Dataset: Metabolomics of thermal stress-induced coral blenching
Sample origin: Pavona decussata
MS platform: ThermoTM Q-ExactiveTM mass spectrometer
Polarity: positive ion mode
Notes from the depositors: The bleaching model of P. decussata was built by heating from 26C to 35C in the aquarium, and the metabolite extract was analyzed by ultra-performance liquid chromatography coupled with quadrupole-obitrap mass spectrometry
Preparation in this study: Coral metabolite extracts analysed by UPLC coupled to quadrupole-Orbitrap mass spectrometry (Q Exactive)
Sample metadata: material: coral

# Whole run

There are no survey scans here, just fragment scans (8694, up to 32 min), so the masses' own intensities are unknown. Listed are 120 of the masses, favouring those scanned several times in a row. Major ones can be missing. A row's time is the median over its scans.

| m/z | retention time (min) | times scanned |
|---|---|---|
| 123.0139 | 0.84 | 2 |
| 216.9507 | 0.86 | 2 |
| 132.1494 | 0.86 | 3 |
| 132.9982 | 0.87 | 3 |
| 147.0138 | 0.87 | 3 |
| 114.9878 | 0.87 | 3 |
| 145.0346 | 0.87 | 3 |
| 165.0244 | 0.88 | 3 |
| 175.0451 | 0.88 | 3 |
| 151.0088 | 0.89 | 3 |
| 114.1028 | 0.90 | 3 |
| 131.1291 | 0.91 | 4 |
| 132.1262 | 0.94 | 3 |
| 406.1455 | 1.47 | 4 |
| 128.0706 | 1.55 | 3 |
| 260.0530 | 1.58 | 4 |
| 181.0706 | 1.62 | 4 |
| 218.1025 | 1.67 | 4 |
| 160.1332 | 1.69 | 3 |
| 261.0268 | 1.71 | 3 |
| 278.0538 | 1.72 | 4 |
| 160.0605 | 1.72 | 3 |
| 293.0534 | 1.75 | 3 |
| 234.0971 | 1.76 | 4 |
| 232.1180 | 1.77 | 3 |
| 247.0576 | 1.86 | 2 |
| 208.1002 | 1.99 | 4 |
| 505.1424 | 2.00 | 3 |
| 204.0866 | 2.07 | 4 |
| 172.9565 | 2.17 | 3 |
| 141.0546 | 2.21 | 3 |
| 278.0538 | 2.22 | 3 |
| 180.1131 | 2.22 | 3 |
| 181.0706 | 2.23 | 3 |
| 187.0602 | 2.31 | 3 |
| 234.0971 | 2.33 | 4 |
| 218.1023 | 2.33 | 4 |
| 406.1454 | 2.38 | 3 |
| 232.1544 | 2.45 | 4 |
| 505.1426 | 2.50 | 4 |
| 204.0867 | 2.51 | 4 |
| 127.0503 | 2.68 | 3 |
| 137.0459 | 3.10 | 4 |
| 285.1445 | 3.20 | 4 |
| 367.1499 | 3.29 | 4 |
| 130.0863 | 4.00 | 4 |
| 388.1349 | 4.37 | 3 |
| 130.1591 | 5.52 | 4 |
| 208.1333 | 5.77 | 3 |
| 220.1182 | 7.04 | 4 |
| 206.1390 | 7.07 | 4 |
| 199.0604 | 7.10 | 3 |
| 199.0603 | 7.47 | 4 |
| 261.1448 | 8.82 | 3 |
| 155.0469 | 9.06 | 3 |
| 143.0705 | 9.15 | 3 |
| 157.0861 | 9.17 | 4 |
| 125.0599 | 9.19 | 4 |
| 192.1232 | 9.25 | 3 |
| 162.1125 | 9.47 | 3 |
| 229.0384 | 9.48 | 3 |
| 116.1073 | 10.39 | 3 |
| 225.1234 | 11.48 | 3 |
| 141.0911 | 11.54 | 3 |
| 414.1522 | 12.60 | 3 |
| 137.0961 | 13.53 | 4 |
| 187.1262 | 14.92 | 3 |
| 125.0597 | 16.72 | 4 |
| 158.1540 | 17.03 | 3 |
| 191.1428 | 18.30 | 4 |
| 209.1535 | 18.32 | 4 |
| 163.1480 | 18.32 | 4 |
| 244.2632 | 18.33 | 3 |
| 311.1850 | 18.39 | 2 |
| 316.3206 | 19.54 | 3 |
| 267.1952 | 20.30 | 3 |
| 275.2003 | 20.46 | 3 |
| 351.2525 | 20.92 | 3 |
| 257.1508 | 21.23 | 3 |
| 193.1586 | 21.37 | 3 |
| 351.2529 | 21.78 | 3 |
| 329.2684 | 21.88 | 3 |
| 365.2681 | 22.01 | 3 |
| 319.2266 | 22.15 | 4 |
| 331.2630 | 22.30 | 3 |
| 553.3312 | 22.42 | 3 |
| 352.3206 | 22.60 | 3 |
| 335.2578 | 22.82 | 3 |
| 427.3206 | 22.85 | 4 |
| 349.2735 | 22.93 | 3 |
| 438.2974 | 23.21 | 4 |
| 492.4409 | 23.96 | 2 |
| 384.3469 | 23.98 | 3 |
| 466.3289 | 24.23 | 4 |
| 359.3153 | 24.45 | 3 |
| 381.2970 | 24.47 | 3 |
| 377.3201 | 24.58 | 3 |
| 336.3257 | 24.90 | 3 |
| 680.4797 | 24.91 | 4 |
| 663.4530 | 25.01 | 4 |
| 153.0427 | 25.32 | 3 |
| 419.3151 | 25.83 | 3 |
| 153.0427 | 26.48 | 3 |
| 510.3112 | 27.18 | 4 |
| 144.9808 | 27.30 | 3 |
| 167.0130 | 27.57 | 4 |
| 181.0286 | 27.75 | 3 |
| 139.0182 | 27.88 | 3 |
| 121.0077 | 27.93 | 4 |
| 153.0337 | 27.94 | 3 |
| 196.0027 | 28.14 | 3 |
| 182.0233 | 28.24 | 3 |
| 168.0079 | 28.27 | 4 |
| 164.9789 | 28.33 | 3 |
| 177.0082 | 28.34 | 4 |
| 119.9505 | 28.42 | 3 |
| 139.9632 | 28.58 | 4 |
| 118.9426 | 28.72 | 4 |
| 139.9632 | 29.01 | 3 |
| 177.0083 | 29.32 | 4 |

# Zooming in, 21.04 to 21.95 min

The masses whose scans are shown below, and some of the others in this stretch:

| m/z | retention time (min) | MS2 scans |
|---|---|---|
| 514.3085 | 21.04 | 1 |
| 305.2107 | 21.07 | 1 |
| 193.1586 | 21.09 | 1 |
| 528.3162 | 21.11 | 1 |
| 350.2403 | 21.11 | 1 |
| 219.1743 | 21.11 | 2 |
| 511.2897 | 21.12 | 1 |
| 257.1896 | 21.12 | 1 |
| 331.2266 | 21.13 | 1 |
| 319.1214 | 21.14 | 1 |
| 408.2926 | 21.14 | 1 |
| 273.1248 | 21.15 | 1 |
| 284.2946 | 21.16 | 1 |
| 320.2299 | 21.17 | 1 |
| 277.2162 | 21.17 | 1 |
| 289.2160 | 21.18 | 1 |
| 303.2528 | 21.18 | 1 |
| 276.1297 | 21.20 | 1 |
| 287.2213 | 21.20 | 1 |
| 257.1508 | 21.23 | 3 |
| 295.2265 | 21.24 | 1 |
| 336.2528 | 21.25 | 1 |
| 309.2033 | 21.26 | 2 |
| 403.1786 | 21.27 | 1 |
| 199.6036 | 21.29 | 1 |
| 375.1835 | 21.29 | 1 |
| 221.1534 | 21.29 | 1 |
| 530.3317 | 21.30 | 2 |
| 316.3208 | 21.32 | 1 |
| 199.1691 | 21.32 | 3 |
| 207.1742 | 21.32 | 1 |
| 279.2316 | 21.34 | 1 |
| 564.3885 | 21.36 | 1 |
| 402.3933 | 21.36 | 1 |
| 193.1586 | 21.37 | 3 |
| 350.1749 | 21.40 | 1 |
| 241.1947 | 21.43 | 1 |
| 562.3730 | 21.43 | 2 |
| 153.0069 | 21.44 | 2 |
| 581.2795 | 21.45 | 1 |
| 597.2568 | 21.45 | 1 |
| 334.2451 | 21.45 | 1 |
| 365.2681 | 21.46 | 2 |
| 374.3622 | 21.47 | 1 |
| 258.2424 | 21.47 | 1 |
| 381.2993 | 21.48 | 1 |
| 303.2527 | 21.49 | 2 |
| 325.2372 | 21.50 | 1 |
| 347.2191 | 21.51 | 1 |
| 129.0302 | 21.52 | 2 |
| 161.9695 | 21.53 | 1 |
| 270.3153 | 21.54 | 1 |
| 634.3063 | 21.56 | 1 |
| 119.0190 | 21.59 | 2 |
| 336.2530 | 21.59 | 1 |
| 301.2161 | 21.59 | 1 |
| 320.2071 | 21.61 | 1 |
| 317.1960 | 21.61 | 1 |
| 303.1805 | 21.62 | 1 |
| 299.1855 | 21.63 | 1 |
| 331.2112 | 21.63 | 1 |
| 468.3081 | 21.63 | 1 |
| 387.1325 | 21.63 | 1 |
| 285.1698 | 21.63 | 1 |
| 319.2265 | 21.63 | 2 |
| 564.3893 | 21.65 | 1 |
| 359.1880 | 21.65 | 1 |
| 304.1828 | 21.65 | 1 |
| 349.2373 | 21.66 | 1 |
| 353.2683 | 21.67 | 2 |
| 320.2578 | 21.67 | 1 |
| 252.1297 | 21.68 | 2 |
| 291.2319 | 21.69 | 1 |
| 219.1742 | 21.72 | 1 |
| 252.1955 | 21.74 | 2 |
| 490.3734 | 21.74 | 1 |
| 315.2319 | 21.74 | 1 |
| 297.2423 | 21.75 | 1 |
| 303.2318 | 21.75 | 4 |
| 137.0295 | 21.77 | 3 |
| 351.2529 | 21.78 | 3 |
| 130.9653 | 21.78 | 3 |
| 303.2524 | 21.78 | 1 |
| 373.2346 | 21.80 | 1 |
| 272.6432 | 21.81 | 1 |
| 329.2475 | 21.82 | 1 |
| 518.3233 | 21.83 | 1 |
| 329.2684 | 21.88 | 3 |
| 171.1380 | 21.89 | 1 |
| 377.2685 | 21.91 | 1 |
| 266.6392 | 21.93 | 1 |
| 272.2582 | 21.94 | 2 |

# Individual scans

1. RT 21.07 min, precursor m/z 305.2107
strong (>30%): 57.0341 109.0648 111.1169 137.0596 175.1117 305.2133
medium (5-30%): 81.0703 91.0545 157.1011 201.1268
The ion is C19H29O3+.
Annotated peaks:
305.2133 = C19H29O3+ (precursor)
201.1268 = C14H17O+
175.1117 = C12H15O+
157.1011 = C12H13+
137.0596 = C8H9O2+
111.1169 = C8H15+
109.0648 = C7H9O+
91.0545 = C7H7+
81.0703 = C6H9+
57.0341 = C3H5O+

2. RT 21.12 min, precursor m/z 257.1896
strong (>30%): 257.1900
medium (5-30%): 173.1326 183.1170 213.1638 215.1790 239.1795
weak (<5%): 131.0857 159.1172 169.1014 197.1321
The ion is C18H25O+.
Annotated peaks:
257.1900 = C18H25O+ (precursor)
239.1795 = C18H23+ (H2O lost)
215.1790 = C16H23+ (C2H2O lost)
213.1638 = C16H21+ (C2H4O lost)
197.1321 = C15H17+ (C3H8O lost)
183.1170 = C14H15+ (C4H10O lost)
173.1326 = C13H17+ (C5H8O lost)
169.1014 = C13H13+ (C5H12O lost)
159.1172 = C12H15+ (C6H10O lost)
131.0857 = C10H11+

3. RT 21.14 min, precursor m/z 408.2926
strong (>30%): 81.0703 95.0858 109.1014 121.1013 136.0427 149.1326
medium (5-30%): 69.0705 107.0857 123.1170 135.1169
C24H42NO2S+; most likely C24H41NO2S as [M+H]+. No structure assigned. Class: Prenol lipids.
Possible structures for C24H41NO2S [M+H]+ (probability):
COC(=O)C(N)CSCC=C(C)CCC=C(C)CCC=C(C)CCC=C(C)C, p=0.37
COC(=O)C(CS)NCC=C(C)CCC=C(C)CCC=C(C)CCC=C(C)C, p=0.04
COC(=O)C(N)CSC(C=C(C)CCC=C(C)C)CC=C(C)CCC=C(C)C, p=0.03
other, p=0.56
Annotated peaks:
149.1326 = C11H17+
136.0427 = C4H10NO2S+
135.1169 = C10H15+
123.1170 = C9H15+
121.1013 = C9H13+
109.1014 = C8H13+
107.0857 = C8H11+
95.0858 = C7H11+
81.0703 = C6H9+
69.0705 = C5H9+

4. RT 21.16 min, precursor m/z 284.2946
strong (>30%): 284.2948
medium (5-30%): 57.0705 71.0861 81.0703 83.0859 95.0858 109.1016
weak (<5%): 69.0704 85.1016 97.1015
C18H38NO+; most likely C18H37NO as [M+H]+. No structure assigned.
Possible structures for C18H37NO [M+H]+ (probability):
2-aminooctadec-3-en-1-ol, CCCCCCCCCCCCCCC=CC(N)CO, p=0.23
other, p=0.77
Annotated peaks:
284.2948 = C18H38NO+ (precursor)
109.1016 = C8H13+
97.1015 = C7H13+
95.0858 = C7H11+
85.1016 = C6H13+
83.0859 = C6H11+
81.0703 = C6H9+
71.0861 = C5H11+
69.0704 = C5H9+
57.0705 = C4H9+

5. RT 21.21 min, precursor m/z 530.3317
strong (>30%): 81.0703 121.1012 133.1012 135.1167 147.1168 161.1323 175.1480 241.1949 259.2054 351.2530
C27H48NO9+; most likely C27H44O9 as [M+NH4]+. No structure assigned.
Annotated peaks:
351.2530 = C21H35O4+
259.2054 = C18H27O+
241.1949 = C18H25+
175.1480 = C13H19+
161.1323 = C12H17+
147.1168 = C11H15+
135.1167 = C10H15+
133.1012 = C10H13+
121.1012 = C9H13+
81.0703 = C6H9+

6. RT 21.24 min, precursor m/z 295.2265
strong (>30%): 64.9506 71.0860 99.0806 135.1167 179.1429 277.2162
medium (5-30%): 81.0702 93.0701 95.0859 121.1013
[M+H]+ of FA 18:3;O, C18H30O3; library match, given at the level the spectrum supports.
Annotated peaks:
277.2162 = C18H29O2+ (H2O lost)
179.1429 = C12H19O+
135.1167 = C10H15+
121.1013 = C9H13+
99.0806 = C6H11O+
95.0859 = C7H11+
93.0701 = C7H9+
81.0702 = C6H9+
71.0860 = C5H11+

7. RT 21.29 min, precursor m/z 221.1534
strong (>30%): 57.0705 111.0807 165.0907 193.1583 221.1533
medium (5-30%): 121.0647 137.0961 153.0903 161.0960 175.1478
C14H21O2+; most likely C14H20O2 as [M+H]+. No structure assigned.
Possible structures for C14H20O2 [M+H]+ (probability):
2,6-Di-tert-butyl-1,4-benzoquinone, CC(C)(C)C1=CC(=O)C=C(C(C)(C)C)C1=O, p=0.14
3,5-Di-tert-butyl-o-benzoquinone, CC(C)(C)C1=CC(=O)C(=O)C(C(C)(C)C)=C1, p=0.07
CC(C)(C)C1=CC(=O)C(C(C)(C)C)=CC1=O, p=0.05
other, p=0.74
Annotated peaks:
221.1533 = C14H21O2+ (precursor)
193.1583 = C13H21O+ (CO lost)
175.1478 = C13H19+ (CH2O2 lost)
165.0907 = C10H13O2+ (C4H8 lost)
161.0960 = C11H13O+ (C3H8O lost)
153.0903 = C9H13O2+ (C5H8 lost)
137.0961 = C9H13O+ (C5H8O lost)
121.0647 = C8H9O+
111.0807 = C7H11O+
57.0705 = C4H9+

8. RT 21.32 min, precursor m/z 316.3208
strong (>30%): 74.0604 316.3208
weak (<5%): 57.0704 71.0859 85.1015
C19H42NO2+; most likely C19H41NO2 as [M+H]+. No structure assigned.
Annotated peaks:
316.3208 = C19H42NO2+ (precursor)
74.0604 = C3H8NO+
71.0859 = C5H11+

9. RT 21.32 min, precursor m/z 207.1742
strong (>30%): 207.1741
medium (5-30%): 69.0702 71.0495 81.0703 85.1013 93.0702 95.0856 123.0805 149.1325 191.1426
The ion is C14H23O+.
Annotated peaks:
207.1741 = C14H23O+ (precursor)
191.1426 = C13H19O+ (CH4 lost)
149.1325 = C11H17+ (C3H6O lost)
123.0805 = C8H11O+ (C6H12 lost)
95.0856 = C7H11+
93.0702 = C7H9+
85.1013 = C6H13+
81.0703 = C6H9+
71.0495 = C4H7O+
69.0702 = C5H9+

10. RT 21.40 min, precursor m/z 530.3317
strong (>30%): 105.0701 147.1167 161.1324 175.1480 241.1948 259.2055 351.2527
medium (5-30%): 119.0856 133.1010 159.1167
C27H48NO9+; most likely C27H44O9 as [M+NH4]+. No structure assigned.
Annotated peaks:
351.2527 = C21H35O4+
259.2055 = C18H27O+
241.1948 = C18H25+
175.1480 = C13H19+
161.1324 = C12H17+
159.1167 = C12H15+
147.1167 = C11H15+
133.1010 = C10H13+
119.0856 = C9H11+
105.0701 = C8H9+

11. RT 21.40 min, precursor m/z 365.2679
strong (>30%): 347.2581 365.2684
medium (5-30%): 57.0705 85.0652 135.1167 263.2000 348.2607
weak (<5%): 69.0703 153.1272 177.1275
The ion is C22H37O4+.
Annotated peaks:
365.2684 = C22H37O4+ (precursor)
347.2581 = C22H35O3+ (H2O lost)
263.2000 = C17H27O2+
177.1275 = C12H17O+
153.1272 = C10H17O+
135.1167 = C10H15+
85.0652 = C5H9O+
69.0703 = C5H9+
57.0705 = C4H9+

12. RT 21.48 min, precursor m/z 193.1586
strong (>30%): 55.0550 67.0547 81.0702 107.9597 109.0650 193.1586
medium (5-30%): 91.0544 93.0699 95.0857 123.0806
The ion is C13H21O+.
Annotated peaks:
193.1586 = C13H21O+ (precursor)
123.0806 = C8H11O+ (C5H10 lost)
109.0650 = C7H9O+ (C6H12 lost)
95.0857 = C7H11+ (C6H10O lost)
93.0699 = C7H9+
91.0544 = C7H7+
81.0702 = C6H9+
67.0547 = C5H7+
55.0550 = C4H7+

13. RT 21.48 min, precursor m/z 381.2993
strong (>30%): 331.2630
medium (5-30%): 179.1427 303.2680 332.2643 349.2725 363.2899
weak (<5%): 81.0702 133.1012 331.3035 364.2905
The ion is C23H41O4+.
Annotated peaks:
363.2899 = C23H39O3+ (H2O lost)
331.2630 = C22H35O2+
303.2680 = C21H35O+ (C2H6O3 lost)
179.1427 = C12H19O+
133.1012 = C10H13+
81.0702 = C6H9+

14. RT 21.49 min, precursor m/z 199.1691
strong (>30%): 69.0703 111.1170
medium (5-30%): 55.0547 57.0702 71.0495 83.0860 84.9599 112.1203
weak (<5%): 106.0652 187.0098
The ion is C12H23O2+.
Possible structures (probability):
CC(C)C(=O)OCC(C)(C)C(O)C(C)C as [M+H-H2O]+, p=0.16
(1-hydroxy-2,2,4-trimethylpentan-3-yl) 2-methylpropanoate, CC(C)C(=O)OC(C(C)C)C(C)(C)CO as [M+H-H2O]+, p=0.07
[(Z)-oct-5-enyl] 2-methylpropanoate, CCC=CCCCCOC(=O)C(C)C as [M+H]+, p=0.04
other, p=0.73
Annotated peaks:
111.1170 = C8H15+ (C4H8O2 lost)
83.0860 = C6H11+
71.0495 = C4H7O+
69.0703 = C5H9+
57.0702 = C4H9+
55.0547 = C4H7+

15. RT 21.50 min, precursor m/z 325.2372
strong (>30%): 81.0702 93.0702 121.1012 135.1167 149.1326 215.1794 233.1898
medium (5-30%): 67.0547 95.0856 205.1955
Likely the lipid MG 16:3 (C19H32O4, [M+H]+).
Annotated peaks:
233.1898 = C16H25O+ (C3H8O3 lost)
215.1794 = C16H23+
205.1955 = C15H25+
149.1326 = C11H17+
135.1167 = C10H15+
121.1012 = C9H13+
95.0856 = C7H11+
93.0702 = C7H9+
81.0702 = C6H9+
67.0547 = C5H7+

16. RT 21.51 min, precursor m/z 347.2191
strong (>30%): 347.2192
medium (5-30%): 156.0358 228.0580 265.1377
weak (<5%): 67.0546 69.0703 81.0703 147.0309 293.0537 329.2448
Elutes with scan 15, and together they fit one molecule, C19H32O4, as [M+H]+ there and [M+Na]+ here. That would make the ion C19H32NaO4+.

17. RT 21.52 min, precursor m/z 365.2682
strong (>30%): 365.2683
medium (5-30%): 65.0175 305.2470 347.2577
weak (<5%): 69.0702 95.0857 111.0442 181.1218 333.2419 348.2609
C22H37O4+; most likely C22H36O4 as [M+H]+. No structure assigned.
Annotated peaks:
365.2683 = C22H37O4+ (precursor)
347.2577 = C22H35O3+ (H2O lost)
333.2419 = C21H33O3+ (CH4O lost)
305.2470 = C20H33O2+ (C2H4O2 lost)
181.1218 = C11H17O2+
111.0442 = C6H7O2+
95.0857 = C7H11+
69.0702 = C5H9+

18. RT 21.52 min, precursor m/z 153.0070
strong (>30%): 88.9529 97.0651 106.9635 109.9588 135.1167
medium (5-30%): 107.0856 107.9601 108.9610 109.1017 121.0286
No formula scored well. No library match.

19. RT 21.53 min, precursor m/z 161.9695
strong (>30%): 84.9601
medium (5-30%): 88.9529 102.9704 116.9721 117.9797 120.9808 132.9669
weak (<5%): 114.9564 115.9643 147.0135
Likely inorganic or metal-containing ion.

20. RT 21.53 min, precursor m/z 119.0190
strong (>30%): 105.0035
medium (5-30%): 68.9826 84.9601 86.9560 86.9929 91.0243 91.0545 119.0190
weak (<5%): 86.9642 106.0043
Likely magnesium adduct ion: MgC2H7O4+.

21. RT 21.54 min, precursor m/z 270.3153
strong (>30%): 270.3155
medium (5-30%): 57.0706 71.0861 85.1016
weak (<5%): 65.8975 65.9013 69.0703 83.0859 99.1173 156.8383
The ion is C18H40N+. Class: Organonitrogen compounds.
Annotated peaks:
270.3155 = C18H40N+ (precursor)
99.1173 = C7H15+
85.1016 = C6H13+
83.0859 = C6H11+
71.0861 = C5H11+
69.0703 = C5H9+
57.0706 = C4H9+

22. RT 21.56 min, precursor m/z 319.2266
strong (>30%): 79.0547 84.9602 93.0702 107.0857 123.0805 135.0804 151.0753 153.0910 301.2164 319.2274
The ion is C20H31O3+.
Annotated peaks:
319.2274 = C20H31O3+ (precursor)
301.2164 = C20H29O2+ (H2O lost)
153.0910 = C9H13O2+
151.0753 = C9H11O2+
135.0804 = C9H11O+
123.0805 = C8H11O+
107.0857 = C8H11+
93.0702 = C7H9+
79.0547 = C6H7+

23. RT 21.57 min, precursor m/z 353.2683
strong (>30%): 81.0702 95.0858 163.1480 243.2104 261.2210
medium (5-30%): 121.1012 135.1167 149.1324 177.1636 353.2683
The ion is C21H37O4+.
Annotated peaks:
353.2683 = C21H37O4+ (precursor)
261.2210 = C18H29O+ (C3H8O3 lost)
243.2104 = C18H27+
177.1636 = C13H21+
163.1480 = C12H19+
149.1324 = C11H17+
135.1167 = C10H15+
121.1012 = C9H13+
95.0858 = C7H11+
81.0702 = C6H9+

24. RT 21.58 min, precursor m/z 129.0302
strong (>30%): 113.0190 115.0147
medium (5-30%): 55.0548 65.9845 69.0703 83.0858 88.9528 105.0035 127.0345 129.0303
No formula scored well. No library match.

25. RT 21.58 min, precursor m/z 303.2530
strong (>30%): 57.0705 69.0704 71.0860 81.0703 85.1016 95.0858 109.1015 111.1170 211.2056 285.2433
[M+H]+ of MG 14:0, C17H34O4; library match, given at the level the spectrum supports.
Annotated peaks:
285.2433 = C17H33O3+ (H2O lost)
211.2056 = C14H27O+ (C3H8O3 lost)
111.1170 = C8H15+
109.1015 = C8H13+
95.0858 = C7H11+
85.1016 = C6H13+
81.0703 = C6H9+
71.0860 = C5H11+
69.0704 = C5H9+
57.0705 = C4H9+

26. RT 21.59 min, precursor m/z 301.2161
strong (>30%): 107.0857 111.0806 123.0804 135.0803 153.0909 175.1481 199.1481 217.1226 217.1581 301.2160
The ion is C20H29O2+.
Annotated peaks:
301.2160 = C20H29O2+ (precursor)
217.1581 = C15H21O+ (C5H8O lost)
217.1226 = C14H17O2+ (C6H12 lost)
199.1481 = C15H19+
175.1481 = C13H19+
153.0909 = C9H13O2+
135.0803 = C9H11O+
123.0804 = C8H11O+
111.0806 = C7H11O+
107.0857 = C8H11+

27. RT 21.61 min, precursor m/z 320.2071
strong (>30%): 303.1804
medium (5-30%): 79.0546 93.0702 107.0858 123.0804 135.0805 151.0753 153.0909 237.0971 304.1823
Losses from the precursor: NH3 to 303.1804. Tentative formulas, best first: C15H30NO6+, score 0.85. Under C15H30NO6+: assigned ions: 303.1804 C15H27O6+, 153.0909 C9H13O2+, 151.0753 C9H11O2+, 135.0805 C9H11O+, 123.0804 C8H11O+, 107.0858 C8H11+, 93.0702 C7H9+, 79.0546 C6H7+. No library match.

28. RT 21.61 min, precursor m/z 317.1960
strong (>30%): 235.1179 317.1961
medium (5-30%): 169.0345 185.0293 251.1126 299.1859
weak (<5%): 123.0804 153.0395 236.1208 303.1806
Losses from the precursor: H2O to 299.1859. Tentative formulas, best first: C16H29O6+, score 0.82. If right, neutral C16H28O6, [M+H]+. Under C16H29O6+: fragments: 303.1806 C15H27O6+, 299.1859 C16H27O5+, 235.1179 C10H19O6+, 153.0395 C4H9O6+, 123.0804 C8H11O+. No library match.

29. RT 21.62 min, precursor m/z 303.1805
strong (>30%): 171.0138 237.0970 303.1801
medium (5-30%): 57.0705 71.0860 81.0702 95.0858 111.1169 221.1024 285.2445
Best ion formula, uncertain: C15H27O6+. This spectrum alone may not be enough to confirm it.
Annotated peaks:
303.1801 = C15H27O6+ (precursor)
221.1024 = C9H17O6+ (C6H10 lost)
111.1169 = C8H15+
95.0858 = C7H11+
81.0702 = C6H9+
71.0860 = C5H11+
57.0705 = C4H9+

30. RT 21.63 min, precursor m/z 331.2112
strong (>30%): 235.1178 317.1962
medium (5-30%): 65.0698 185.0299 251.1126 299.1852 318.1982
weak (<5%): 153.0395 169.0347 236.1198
Tentative formulas, best first: C17H31O6+, score 0.44. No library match.

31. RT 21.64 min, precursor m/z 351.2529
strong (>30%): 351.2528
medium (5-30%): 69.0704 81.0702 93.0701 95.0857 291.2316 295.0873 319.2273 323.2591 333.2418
The ion is C21H35O4+.
Annotated peaks:
351.2528 = C21H35O4+ (precursor)
333.2418 = C21H33O3+ (H2O lost)
323.2591 = C20H35O3+ (CO lost)
319.2273 = C20H31O3+ (CH4O lost)
291.2316 = C19H31O2+ (C2H4O2 lost)
95.0857 = C7H11+
93.0701 = C7H9+
81.0702 = C6H9+
69.0704 = C5H9+

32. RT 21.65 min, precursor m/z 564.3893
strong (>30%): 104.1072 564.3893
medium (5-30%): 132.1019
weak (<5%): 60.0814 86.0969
Tentative formulas, best first: C32H54NO7+, score 0.88. Under C32H54NO7+: peaks explained: 132.1019 C6H14NO2+, 104.1072 C5H14NO+, 86.0969 C5H12N+. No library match.

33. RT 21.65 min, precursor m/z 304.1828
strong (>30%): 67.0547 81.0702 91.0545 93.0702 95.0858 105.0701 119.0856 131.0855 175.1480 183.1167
By mass alone: 131.0855 C10H11+, 119.0856 C9H11+, 105.0701 C8H9+, 95.0858 C7H11+, 93.0702 C7H9+, 91.0545 C7H7+, 81.0702 C6H9+, 67.0547 C5H7+. Commonly read as 91.0545 (benzyl or tropylium), though other structures fit. Tentative formulas, best first: C19H27ClN+, score 0.25. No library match.

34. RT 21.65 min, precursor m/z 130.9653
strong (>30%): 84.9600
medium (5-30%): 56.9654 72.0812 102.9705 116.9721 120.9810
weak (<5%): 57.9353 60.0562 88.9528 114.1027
Likely inorganic or metal-containing ion.

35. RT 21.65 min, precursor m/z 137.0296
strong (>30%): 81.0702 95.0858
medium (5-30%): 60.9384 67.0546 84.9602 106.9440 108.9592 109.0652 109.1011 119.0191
No formula scored well. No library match.

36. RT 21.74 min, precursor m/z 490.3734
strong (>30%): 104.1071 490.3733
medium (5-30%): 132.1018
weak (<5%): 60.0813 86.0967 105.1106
The ion is C26H52NO7+.
Annotated peaks:
490.3733 = C26H52NO7+ (precursor)
132.1018 = C6H14NO2+
104.1071 = C5H14NO+

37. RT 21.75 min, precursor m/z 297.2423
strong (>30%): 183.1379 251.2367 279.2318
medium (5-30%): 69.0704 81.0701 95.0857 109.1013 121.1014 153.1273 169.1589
C18H33O3+; most likely C18H32O3 as [M+H]+. No structure assigned.
Annotated peaks:
279.2318 = C18H31O2+ (H2O lost)
251.2367 = C17H31O+ (CH2O2 lost)
183.1379 = C11H19O2+
169.1589 = C11H21O+
153.1273 = C10H17O+
121.1014 = C9H13+
109.1013 = C8H13+
95.0857 = C7H11+
81.0701 = C6H9+
69.0704 = C5H9+

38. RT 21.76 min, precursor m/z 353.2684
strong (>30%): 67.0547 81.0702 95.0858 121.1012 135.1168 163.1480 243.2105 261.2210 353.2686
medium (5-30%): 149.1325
The ion is C21H37O4+. Class: Fatty Acyls.
Annotated peaks:
353.2686 = C21H37O4+ (precursor)
261.2210 = C18H29O+ (C3H8O3 lost)
243.2105 = C18H27+
163.1480 = C12H19+
149.1325 = C11H17+
135.1168 = C10H15+
121.1012 = C9H13+
95.0858 = C7H11+
81.0702 = C6H9+
67.0547 = C5H7+

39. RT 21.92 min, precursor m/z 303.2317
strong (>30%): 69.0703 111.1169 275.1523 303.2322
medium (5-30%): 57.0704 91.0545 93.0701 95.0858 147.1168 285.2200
The ion is C20H31O2+.
Annotated peaks:
303.2322 = C20H31O2+ (precursor)
147.1168 = C11H15+
111.1169 = C8H15+
95.0858 = C7H11+
93.0701 = C7H9+
91.0545 = C7H7+
69.0703 = C5H9+
57.0704 = C4H9+

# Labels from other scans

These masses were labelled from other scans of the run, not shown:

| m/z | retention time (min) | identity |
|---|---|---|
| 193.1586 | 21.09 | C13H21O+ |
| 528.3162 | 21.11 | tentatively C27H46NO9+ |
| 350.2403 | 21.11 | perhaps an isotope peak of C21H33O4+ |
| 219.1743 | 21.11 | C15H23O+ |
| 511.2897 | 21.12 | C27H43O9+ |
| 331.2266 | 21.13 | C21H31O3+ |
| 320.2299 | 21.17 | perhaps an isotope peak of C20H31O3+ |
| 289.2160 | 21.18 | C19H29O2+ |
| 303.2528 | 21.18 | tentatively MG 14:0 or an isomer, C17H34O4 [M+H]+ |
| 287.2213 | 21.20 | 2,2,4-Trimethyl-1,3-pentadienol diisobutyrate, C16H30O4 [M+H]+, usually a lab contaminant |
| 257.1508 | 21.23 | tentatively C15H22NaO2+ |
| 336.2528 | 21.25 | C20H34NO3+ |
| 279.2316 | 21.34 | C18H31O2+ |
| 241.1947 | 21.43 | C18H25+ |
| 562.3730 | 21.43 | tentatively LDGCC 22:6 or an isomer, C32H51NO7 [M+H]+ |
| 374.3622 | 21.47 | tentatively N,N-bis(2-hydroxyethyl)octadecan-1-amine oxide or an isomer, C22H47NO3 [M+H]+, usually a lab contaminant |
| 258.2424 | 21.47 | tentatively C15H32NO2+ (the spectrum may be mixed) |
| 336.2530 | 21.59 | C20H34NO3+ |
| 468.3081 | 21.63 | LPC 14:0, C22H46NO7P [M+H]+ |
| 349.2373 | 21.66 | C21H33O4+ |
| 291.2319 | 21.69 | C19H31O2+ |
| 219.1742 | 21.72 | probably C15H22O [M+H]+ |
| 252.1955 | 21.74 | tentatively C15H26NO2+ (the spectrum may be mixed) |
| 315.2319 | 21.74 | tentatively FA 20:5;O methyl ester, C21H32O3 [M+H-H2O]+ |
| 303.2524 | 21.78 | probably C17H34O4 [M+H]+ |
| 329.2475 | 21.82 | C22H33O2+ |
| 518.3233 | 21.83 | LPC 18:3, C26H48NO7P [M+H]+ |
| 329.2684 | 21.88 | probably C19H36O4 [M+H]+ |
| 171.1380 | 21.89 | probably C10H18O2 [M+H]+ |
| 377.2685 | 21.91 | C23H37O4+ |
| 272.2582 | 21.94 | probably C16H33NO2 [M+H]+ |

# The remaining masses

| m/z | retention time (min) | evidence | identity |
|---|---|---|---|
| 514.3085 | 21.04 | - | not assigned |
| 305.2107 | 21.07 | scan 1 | C19H29O3+ |
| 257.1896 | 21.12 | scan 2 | C18H25O+ |
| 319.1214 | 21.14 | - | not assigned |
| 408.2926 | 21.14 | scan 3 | probably C24H41NO2S [M+H]+ |
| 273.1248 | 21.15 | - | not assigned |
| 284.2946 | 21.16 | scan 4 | probably C18H37NO [M+H]+ |
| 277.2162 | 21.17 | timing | probably [M+H-H2O]+ of the molecule that gives 295.2265 (putatively FA 18:3;O) |
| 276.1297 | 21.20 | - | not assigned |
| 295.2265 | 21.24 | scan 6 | putatively FA 18:3;O, C18H30O3 [M+H]+ |
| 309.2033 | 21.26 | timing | probably [M+Na]+ of the molecule that gives 287.2213 (C16H30O4), usually a lab contaminant |
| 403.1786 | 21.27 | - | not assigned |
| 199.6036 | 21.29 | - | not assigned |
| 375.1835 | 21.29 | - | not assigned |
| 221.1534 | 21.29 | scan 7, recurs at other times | probably C14H20O2 [M+H]+ (perhaps background, or a peak's tail) |
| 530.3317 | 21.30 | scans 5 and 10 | probably C27H44O9 [M+NH4]+ |
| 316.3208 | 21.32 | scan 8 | probably C19H41NO2 [M+H]+ |
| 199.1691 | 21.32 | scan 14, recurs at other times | C12H23O2+ (perhaps background, or a peak's tail) |
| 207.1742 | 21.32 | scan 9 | C14H23O+ |
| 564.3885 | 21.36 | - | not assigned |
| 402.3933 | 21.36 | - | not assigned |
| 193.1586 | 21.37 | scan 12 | C13H21O+ |
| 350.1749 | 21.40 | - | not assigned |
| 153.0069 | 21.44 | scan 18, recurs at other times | not assigned (perhaps background, or a peak's tail) |
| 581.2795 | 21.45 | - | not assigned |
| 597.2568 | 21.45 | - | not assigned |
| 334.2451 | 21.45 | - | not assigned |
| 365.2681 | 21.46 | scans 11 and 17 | probably C22H36O4 [M+H]+ |
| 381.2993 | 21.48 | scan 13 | C23H41O4+ |
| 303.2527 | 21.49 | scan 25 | putatively MG 14:0, C17H34O4 [M+H]+ |
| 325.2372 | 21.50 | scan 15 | likely MG 16:3, C19H32O4 [M+H]+ |
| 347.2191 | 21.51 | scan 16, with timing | probably [M+Na]+ of the molecule that gives 325.2372 (likely MG 16:3) |
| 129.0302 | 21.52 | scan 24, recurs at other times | not assigned (perhaps background, or a peak's tail) |
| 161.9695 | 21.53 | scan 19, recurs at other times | probably an inorganic or metal-containing ion (perhaps background, or a peak's tail) |
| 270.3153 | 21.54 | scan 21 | C18H40N+ |
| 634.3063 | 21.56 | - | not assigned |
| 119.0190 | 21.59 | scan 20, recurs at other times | probably a magnesium adduct ion (perhaps background, or a peak's tail) |
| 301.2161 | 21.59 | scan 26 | C20H29O2+ |
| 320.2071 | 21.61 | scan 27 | not assigned |
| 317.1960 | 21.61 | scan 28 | not assigned |
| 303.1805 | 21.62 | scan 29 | tentatively C15H27O6+ |
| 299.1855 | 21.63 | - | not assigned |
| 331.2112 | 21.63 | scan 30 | not assigned |
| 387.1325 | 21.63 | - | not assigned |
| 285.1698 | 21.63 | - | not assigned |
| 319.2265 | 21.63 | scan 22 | C20H31O3+ |
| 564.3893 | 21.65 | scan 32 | not assigned |
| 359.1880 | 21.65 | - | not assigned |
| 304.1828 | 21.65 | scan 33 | not assigned |
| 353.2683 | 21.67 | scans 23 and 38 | C21H37O4+ |
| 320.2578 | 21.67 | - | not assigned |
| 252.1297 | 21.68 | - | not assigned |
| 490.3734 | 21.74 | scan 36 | C26H52NO7+ |
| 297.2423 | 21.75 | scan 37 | probably C18H32O3 [M+H]+ |
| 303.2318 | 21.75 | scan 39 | C20H31O2+ |
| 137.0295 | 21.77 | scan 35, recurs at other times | not assigned (perhaps background, or a peak's tail) |
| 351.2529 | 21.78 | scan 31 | C21H35O4+ |
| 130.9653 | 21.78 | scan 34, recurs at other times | probably an inorganic or metal-containing ion (perhaps background, or a peak's tail) |
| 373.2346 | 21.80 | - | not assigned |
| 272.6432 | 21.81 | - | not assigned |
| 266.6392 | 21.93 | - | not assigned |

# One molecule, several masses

- At 21.20 min, 2 masses probably come from one molecule, 2,2,4-Trimethyl-1,3-pentadienol diisobutyrate (C16H30O4), usually a lab contaminant: 287.2213 [M+H]+ and 309.2033 [M+Na]+.
- At 21.24 min, 2 masses probably come from one molecule, putatively FA 18:3;O (C18H30O3): 295.2265 [M+H]+ and 277.2162 [M+H-H2O]+.
- At 21.50 min, 2 masses probably come from one molecule, likely MG 16:3 (C19H32O4): 325.2372 [M+H]+ and 347.2191 [M+Na]+.